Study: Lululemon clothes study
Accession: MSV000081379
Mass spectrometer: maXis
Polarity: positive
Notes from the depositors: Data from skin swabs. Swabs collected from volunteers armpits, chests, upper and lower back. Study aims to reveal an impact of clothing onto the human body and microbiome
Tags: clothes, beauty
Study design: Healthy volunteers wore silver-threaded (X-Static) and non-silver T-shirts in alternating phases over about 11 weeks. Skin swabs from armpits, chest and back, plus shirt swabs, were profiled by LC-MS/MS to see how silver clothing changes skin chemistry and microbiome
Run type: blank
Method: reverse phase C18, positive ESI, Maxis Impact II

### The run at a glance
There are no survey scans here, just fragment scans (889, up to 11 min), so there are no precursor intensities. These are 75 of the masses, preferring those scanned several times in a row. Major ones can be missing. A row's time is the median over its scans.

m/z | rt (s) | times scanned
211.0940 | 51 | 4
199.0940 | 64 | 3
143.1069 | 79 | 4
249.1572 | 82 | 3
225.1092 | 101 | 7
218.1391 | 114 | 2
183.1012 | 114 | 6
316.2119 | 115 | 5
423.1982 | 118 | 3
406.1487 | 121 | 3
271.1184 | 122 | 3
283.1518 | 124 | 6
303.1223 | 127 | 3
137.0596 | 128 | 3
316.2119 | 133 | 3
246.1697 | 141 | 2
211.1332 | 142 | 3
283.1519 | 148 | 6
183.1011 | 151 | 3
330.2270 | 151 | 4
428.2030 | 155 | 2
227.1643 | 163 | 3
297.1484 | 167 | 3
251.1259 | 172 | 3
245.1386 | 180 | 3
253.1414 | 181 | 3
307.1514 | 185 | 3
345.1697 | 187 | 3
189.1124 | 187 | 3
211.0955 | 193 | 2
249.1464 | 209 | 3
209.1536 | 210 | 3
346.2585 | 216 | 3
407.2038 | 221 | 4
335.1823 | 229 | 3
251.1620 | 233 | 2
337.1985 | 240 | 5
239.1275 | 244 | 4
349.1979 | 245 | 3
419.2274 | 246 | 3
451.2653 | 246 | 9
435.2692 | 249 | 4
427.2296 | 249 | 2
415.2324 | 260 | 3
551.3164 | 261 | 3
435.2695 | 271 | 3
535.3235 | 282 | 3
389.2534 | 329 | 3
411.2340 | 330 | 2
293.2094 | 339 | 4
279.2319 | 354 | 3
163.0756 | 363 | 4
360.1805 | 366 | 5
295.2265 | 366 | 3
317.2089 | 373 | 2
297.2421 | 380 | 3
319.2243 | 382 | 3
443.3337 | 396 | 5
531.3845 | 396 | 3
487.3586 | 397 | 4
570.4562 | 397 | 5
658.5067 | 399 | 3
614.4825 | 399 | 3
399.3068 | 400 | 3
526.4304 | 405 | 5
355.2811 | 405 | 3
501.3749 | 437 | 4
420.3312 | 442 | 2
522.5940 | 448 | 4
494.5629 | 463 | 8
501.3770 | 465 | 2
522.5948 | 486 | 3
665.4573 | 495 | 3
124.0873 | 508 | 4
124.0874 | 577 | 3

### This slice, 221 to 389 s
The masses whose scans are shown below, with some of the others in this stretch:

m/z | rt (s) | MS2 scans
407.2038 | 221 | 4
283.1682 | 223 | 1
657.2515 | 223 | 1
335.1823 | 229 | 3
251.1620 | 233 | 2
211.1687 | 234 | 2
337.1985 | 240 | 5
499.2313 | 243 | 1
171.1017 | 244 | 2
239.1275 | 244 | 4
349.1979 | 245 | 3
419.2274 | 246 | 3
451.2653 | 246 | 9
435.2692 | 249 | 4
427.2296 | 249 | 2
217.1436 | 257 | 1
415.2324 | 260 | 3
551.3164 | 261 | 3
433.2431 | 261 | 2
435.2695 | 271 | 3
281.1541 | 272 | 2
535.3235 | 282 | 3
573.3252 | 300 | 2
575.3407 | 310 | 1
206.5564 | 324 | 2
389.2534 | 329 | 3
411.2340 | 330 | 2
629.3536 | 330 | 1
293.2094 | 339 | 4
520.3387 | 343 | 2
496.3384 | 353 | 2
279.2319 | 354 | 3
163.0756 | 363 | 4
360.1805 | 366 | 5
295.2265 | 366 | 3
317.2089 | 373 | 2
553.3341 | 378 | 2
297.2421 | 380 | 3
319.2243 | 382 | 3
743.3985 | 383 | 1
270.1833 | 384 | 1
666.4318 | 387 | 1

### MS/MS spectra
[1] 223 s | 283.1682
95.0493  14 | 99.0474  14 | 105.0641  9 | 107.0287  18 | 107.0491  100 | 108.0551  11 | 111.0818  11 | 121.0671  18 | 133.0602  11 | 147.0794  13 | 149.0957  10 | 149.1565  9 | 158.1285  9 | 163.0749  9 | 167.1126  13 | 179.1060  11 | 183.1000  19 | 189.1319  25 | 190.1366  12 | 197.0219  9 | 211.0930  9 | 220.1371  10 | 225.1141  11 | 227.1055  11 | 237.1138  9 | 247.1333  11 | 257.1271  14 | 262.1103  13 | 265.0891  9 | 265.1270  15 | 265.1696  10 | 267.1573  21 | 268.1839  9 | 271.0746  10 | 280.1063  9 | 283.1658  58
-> Ion formula probably C19H23O2+.

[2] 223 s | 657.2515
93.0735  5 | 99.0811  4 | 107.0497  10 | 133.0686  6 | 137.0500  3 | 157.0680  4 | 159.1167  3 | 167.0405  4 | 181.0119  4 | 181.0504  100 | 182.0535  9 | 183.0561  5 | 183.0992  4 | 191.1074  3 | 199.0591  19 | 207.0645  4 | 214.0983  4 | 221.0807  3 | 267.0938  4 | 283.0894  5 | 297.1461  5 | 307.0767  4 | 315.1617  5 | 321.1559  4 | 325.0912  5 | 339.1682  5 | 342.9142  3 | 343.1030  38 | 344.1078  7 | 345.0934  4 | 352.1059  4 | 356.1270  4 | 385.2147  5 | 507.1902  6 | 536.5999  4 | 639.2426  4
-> C34H41O13+; most likely C34H40O13 as [M+H]+. No structure assigned. This scan alone may not settle the call.
Annotated peaks:
  107.0497: C7H7O+
  181.0504: C9H9O4+
  199.0591: C9H11O5+
  207.0645: C11H11O4+
  297.1461: C19H21O3+
  321.1559: C14H25O8+
  325.0912: C15H17O8+
  339.1682: C14H27O9+
  343.1030: C15H19O9+
  385.2147: C27H29O2+
  507.1902: C25H31O11+

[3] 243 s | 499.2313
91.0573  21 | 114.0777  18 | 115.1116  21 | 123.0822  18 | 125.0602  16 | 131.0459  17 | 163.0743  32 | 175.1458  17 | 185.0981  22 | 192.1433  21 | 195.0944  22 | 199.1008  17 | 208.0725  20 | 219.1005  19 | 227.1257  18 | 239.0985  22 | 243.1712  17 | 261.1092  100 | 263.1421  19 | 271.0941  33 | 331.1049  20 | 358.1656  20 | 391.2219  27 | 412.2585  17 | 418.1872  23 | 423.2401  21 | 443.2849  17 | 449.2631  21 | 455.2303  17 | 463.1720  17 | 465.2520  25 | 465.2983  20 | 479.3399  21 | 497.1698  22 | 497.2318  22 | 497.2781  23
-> C26H36NaO8+; most likely C13H18O4 as [2M+Na]+. No structure assigned. Likely class: Benzene and substituted derivatives. This ion alone may not settle the call.
Annotated peaks:
  115.1116: C7H15O+
  123.0822: C8H11O+
  125.0602: C7H9O2+
  131.0459: C7H8NaO+
  185.0981: C13H13O+
  243.1712: C15H24NaO+
  391.2219: C24H32NaO3+

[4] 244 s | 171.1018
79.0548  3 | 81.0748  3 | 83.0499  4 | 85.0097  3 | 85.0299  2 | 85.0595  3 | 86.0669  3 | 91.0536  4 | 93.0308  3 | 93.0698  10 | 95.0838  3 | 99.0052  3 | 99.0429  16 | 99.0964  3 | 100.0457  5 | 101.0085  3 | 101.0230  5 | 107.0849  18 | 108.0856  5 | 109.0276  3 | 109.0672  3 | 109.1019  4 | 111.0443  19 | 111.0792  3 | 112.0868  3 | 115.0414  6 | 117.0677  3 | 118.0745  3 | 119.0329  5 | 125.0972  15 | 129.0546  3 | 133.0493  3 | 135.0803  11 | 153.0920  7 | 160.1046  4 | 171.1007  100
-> Ion formula C9H15O3+; adduct and structure open.
Annotated peaks:
  79.0548: C6H7+ (C3H8O3 lost)
  83.0499: C5H7O+ (C4H8O2 lost)
  85.0299: C4H5O2+ (C5H10O lost)
  91.0536: C7H7+
  93.0698: C7H9+ (C2H6O3 lost)
  95.0838: C7H11+ (C2H4O3 lost)
  99.0429: C5H7O2+ (C4H8O lost)
  101.0230: C4H5O3+ (C5H10 lost)
  107.0849: C8H11+ (CH2O2 + H2O lost)
  109.0276: C6H5O2+
  109.1019: C8H13+ (CH2O3 lost)
  111.0443: C6H7O2+ (C3H8O lost)
  111.0792: C7H11O+ (C2H4O2 lost)
  125.0972: C8H13O+ (CH2O2 lost)
  129.0546: C6H9O3+ (C3H6 lost)
  135.0803: C9H11O+ (2 H2O lost)
  153.0920: C9H13O2+ (H2O lost)
  171.1007: precursor

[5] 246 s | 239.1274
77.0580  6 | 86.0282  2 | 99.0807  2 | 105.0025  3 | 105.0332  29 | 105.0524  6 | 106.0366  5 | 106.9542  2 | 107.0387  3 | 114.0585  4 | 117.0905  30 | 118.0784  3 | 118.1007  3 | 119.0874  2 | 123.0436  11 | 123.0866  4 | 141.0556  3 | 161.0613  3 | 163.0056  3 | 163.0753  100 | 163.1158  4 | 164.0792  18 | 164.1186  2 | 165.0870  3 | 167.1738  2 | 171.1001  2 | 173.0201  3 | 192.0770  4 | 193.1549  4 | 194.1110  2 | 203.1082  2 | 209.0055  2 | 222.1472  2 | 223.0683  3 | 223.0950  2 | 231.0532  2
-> Comes out with scan 3, and the two masses fit one molecule, C13H18O4, as [2M+Na]+ there and [M+H]+ here. The ion is then C13H19O4+.
Annotated peaks:
  77.0580: C3H9O2+
  105.0332: C7H5O+
  117.0905: C6H13O2+
  123.0436: C7H7O2+
  163.0753: C10H11O2+ (C3H8O2 lost)

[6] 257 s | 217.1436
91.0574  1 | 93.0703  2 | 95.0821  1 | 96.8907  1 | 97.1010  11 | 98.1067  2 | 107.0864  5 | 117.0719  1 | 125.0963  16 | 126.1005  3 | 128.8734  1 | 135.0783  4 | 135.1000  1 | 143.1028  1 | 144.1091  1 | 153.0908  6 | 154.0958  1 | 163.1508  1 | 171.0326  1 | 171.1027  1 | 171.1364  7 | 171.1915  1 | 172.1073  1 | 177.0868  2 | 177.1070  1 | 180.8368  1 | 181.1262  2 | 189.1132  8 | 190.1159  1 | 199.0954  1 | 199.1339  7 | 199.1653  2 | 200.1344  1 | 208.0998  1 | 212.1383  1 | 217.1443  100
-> Ion formula C11H21O4+; adduct and structure open.
Annotated peaks:
  93.0703: C7H9+
  97.1010: C7H13+
  107.0864: C8H11+
  125.0963: C8H13O+ (C3H8O3 lost)
  135.1000: C6H15O3+ (C5H6O lost)
  153.0908: C9H13O2+
  171.1027: C9H15O3+ (C2H6O lost)
  171.1364: C10H19O2+ (CH2O2 lost)
  189.1132: C9H17O4+ (C2H4 lost)
  199.1339: C11H19O3+ (H2O lost)
  217.1443: precursor

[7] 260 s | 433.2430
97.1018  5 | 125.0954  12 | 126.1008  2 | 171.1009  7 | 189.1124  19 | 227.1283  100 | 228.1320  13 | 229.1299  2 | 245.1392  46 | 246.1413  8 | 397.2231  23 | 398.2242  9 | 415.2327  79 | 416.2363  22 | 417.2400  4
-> Ion formula probably C21H37O9+.
Annotated peaks:
  97.1018: C7H13+
  125.0954: C8H13O+
  171.1009: C9H15O3+
  189.1124: C9H17O4+
  227.1283: C12H19O4+
  245.1392: C12H21O5+
  397.2231: C21H33O7+ (2 H2O lost)
  415.2327: C21H35O8+ (H2O lost)

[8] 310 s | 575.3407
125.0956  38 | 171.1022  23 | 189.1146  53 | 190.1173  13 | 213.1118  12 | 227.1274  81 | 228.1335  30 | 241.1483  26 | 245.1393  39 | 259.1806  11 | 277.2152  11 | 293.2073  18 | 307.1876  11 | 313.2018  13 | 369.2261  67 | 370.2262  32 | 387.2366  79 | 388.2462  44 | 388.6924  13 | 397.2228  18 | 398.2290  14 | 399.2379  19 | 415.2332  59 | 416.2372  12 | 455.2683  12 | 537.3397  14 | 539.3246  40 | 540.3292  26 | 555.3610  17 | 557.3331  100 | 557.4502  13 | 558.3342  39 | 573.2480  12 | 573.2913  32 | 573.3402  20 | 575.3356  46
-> C29H51O11+; most likely C29H50O11 as [M+H]+. No structure assigned.
Annotated peaks:
  125.0956: C8H13O+
  171.1022: C9H15O3+
  213.1118: C11H17O4+
  227.1274: C12H19O4+
  245.1393: C12H21O5+
  277.2152: C18H29O2+
  307.1876: C18H27O4+
  313.2018: C17H29O5+
  369.2261: C20H33O6+
  387.2366: C20H35O7+
  397.2228: C21H33O7+
  399.2379: C21H35O7+
  415.2332: C21H35O8+
  455.2683: C24H39O8+
  539.3246: C29H47O9+ (2 H2O lost)
  557.3331: C29H49O10+ (H2O lost)

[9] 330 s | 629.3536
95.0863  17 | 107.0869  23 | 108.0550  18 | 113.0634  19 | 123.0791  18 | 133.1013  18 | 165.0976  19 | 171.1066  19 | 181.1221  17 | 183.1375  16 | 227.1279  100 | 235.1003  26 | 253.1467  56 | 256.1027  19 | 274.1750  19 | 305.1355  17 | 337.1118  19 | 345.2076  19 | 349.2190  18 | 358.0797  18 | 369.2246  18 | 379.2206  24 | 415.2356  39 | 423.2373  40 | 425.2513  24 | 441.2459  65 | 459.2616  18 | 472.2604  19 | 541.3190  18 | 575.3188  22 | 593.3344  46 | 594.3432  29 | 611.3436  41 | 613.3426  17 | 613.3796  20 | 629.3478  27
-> Formula C39H46F2N2O3 ([M+H]+), rings plus double bonds: 17. No structure assigned.
Annotated peaks:
  95.0863: C7H11+
  123.0791: C8H11O+
  183.1375: C11H19O2+
  441.2459: C30H33O3+
  593.3344: C39H43F2N2O+ (2 H2O lost)
  611.3436: C39H45F2N2O2+ (H2O lost)
  629.3478: precursor

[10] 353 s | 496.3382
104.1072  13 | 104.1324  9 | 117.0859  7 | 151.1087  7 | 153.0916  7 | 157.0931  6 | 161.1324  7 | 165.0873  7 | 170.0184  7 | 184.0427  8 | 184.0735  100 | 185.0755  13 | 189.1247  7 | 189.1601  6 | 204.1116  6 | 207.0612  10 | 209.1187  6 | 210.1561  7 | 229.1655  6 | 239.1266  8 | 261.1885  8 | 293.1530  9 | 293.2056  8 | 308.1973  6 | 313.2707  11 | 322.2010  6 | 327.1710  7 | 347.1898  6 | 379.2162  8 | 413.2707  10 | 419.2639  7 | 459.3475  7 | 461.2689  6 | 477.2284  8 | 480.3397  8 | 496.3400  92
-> Fragments are those of a lysophosphatidylcholine. Mass fits LPC 16:0, C24H50NO7P, as [M+H]+.
Annotated peaks:
  104.1072: C5H14NO+
  153.0916: C9H13O2+
  161.1324: C12H17+
  184.0735: C5H15NO4P+
  209.1187: C12H17O3+
  239.1266: C13H19O4+
  293.1530: C13H26O5P+
  308.1973: C14H31NO4P+
  313.2707: C19H37O3+
  496.3400: precursor

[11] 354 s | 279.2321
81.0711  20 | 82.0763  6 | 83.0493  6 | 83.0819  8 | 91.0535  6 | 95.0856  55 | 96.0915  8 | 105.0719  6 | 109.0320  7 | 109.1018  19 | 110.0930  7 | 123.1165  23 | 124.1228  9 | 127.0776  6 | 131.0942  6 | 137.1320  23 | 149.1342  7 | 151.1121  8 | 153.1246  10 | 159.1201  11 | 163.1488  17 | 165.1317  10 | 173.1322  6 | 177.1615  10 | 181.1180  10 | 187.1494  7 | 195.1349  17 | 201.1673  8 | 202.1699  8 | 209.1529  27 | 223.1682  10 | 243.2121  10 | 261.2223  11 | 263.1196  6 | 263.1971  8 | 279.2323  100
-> Ion formula C18H31O2+; adduct and structure open.
Annotated peaks:
  81.0711: C6H9+
  83.0493: C5H7O+
  91.0535: C7H7+
  95.0856: C7H11+
  109.1018: C8H13+
  123.1165: C9H15+
  137.1320: C10H17+
  149.1342: C11H17+
  151.1121: C10H15O+
  163.1488: C12H19+
  209.1529: C13H21O2+ (C5H10 lost)
  223.1682: C14H23O2+ (C4H8 lost)
  243.2121: C18H27+ (2 H2O lost)
  261.2223: C18H29O+ (H2O lost)
  279.2323: precursor

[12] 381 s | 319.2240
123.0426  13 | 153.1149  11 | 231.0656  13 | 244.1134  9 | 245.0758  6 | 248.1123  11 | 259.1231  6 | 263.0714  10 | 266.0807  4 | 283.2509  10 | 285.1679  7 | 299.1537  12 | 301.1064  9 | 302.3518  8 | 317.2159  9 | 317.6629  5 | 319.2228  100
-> Ion formula probably C20H31O3+. This scan alone may not settle the call.

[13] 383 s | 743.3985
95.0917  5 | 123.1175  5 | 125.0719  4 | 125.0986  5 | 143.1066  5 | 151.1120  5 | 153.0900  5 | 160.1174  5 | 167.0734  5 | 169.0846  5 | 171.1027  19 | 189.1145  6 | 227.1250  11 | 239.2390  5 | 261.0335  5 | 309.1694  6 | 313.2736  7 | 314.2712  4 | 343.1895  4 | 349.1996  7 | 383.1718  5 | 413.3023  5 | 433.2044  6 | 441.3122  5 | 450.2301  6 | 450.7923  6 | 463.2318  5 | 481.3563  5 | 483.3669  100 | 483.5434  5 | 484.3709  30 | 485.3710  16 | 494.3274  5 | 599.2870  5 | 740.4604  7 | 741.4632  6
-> Probably PI 25:1;O2, C34H63O15P, as [M+H]+.
Annotated peaks:
  123.1175: C9H15+
  143.1066: C8H15O2+
  151.1120: C10H15O+
  153.0900: C9H13O2+
  169.0846: C9H13O3+
  171.1027: C9H15O3+
  189.1145: C9H17O4+
  239.2390: C16H31O+
  309.1694: C17H25O5+
  313.2736: C19H37O3+
  349.1996: C20H29O5+
  383.1718: C19H27O8+
  413.3023: C20H46O6P+
  433.2044: C20H33O10+
  441.3122: C25H46O4P+
  463.2318: C18H40O11P+
  483.3669: C28H51O6+

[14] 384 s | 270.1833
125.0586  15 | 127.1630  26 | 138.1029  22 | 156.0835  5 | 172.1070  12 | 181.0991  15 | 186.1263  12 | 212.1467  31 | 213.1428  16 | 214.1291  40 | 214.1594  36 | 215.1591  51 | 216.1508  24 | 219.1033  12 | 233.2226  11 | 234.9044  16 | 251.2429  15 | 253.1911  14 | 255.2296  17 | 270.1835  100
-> Ion formula probably C18H24NO+. This scan alone may not settle the call. Much of the strong signal is not assigned to this ion.

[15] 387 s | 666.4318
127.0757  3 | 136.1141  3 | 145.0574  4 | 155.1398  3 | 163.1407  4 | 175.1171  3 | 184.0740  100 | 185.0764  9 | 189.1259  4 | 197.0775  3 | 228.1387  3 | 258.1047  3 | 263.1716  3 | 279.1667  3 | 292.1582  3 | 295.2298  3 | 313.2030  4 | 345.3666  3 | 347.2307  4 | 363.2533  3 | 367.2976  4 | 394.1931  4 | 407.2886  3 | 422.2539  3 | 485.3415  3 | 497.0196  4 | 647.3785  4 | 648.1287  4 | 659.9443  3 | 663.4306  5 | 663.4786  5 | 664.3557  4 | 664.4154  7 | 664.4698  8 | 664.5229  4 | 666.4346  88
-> A weak lead: PC 25:1;O2, C33H64NO10P, [M+H]+.

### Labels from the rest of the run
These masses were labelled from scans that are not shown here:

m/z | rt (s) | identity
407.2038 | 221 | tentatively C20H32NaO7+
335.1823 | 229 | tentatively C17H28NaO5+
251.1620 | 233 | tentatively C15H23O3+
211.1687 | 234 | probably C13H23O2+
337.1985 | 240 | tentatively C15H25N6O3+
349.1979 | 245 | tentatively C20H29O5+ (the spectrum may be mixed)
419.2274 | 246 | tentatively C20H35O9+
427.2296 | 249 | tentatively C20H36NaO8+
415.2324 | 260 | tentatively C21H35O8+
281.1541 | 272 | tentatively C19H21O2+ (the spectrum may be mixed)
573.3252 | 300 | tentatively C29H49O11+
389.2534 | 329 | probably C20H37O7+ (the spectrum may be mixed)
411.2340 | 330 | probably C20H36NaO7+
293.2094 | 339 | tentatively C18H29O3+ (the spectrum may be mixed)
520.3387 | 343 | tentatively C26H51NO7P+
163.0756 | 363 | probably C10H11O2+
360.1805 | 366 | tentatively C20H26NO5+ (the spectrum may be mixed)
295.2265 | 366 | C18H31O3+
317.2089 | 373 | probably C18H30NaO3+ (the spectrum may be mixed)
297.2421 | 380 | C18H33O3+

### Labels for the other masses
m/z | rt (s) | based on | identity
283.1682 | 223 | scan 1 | tentatively C19H23O2+
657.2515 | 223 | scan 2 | probably C34H40O13 [M+H]+
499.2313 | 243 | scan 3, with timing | probably [2M+Na]+ of the molecule that gives 239.1275 (C13H18O4)
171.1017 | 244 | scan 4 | C9H15O3+
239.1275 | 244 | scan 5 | probably C13H18O4 [M+H]+
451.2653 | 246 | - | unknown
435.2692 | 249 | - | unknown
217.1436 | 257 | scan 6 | C11H21O4+
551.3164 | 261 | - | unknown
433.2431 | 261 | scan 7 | tentatively C21H37O9+
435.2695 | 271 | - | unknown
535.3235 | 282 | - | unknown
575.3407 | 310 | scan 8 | probably C29H50O11 [M+H]+
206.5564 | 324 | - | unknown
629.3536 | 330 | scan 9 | probably C39H46F2N2O3 [M+H]+
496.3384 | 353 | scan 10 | LPC 16:0, C24H50NO7P [M+H]+
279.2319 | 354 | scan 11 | C18H31O2+
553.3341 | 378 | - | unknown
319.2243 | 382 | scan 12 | tentatively C20H31O3+
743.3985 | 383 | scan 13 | likely PI 25:1;O2, C34H63O15P [M+H]+
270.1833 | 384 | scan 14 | tentatively C18H24NO+ (the spectrum may be mixed)
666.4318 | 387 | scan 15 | tentatively PC 25:1;O2, C33H64NO10P [M+H]+

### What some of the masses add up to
- At 244 s, 2 masses probably come from one molecule, C13H18O4: 239.1275 [M+H]+ and 499.2313 [2M+Na]+.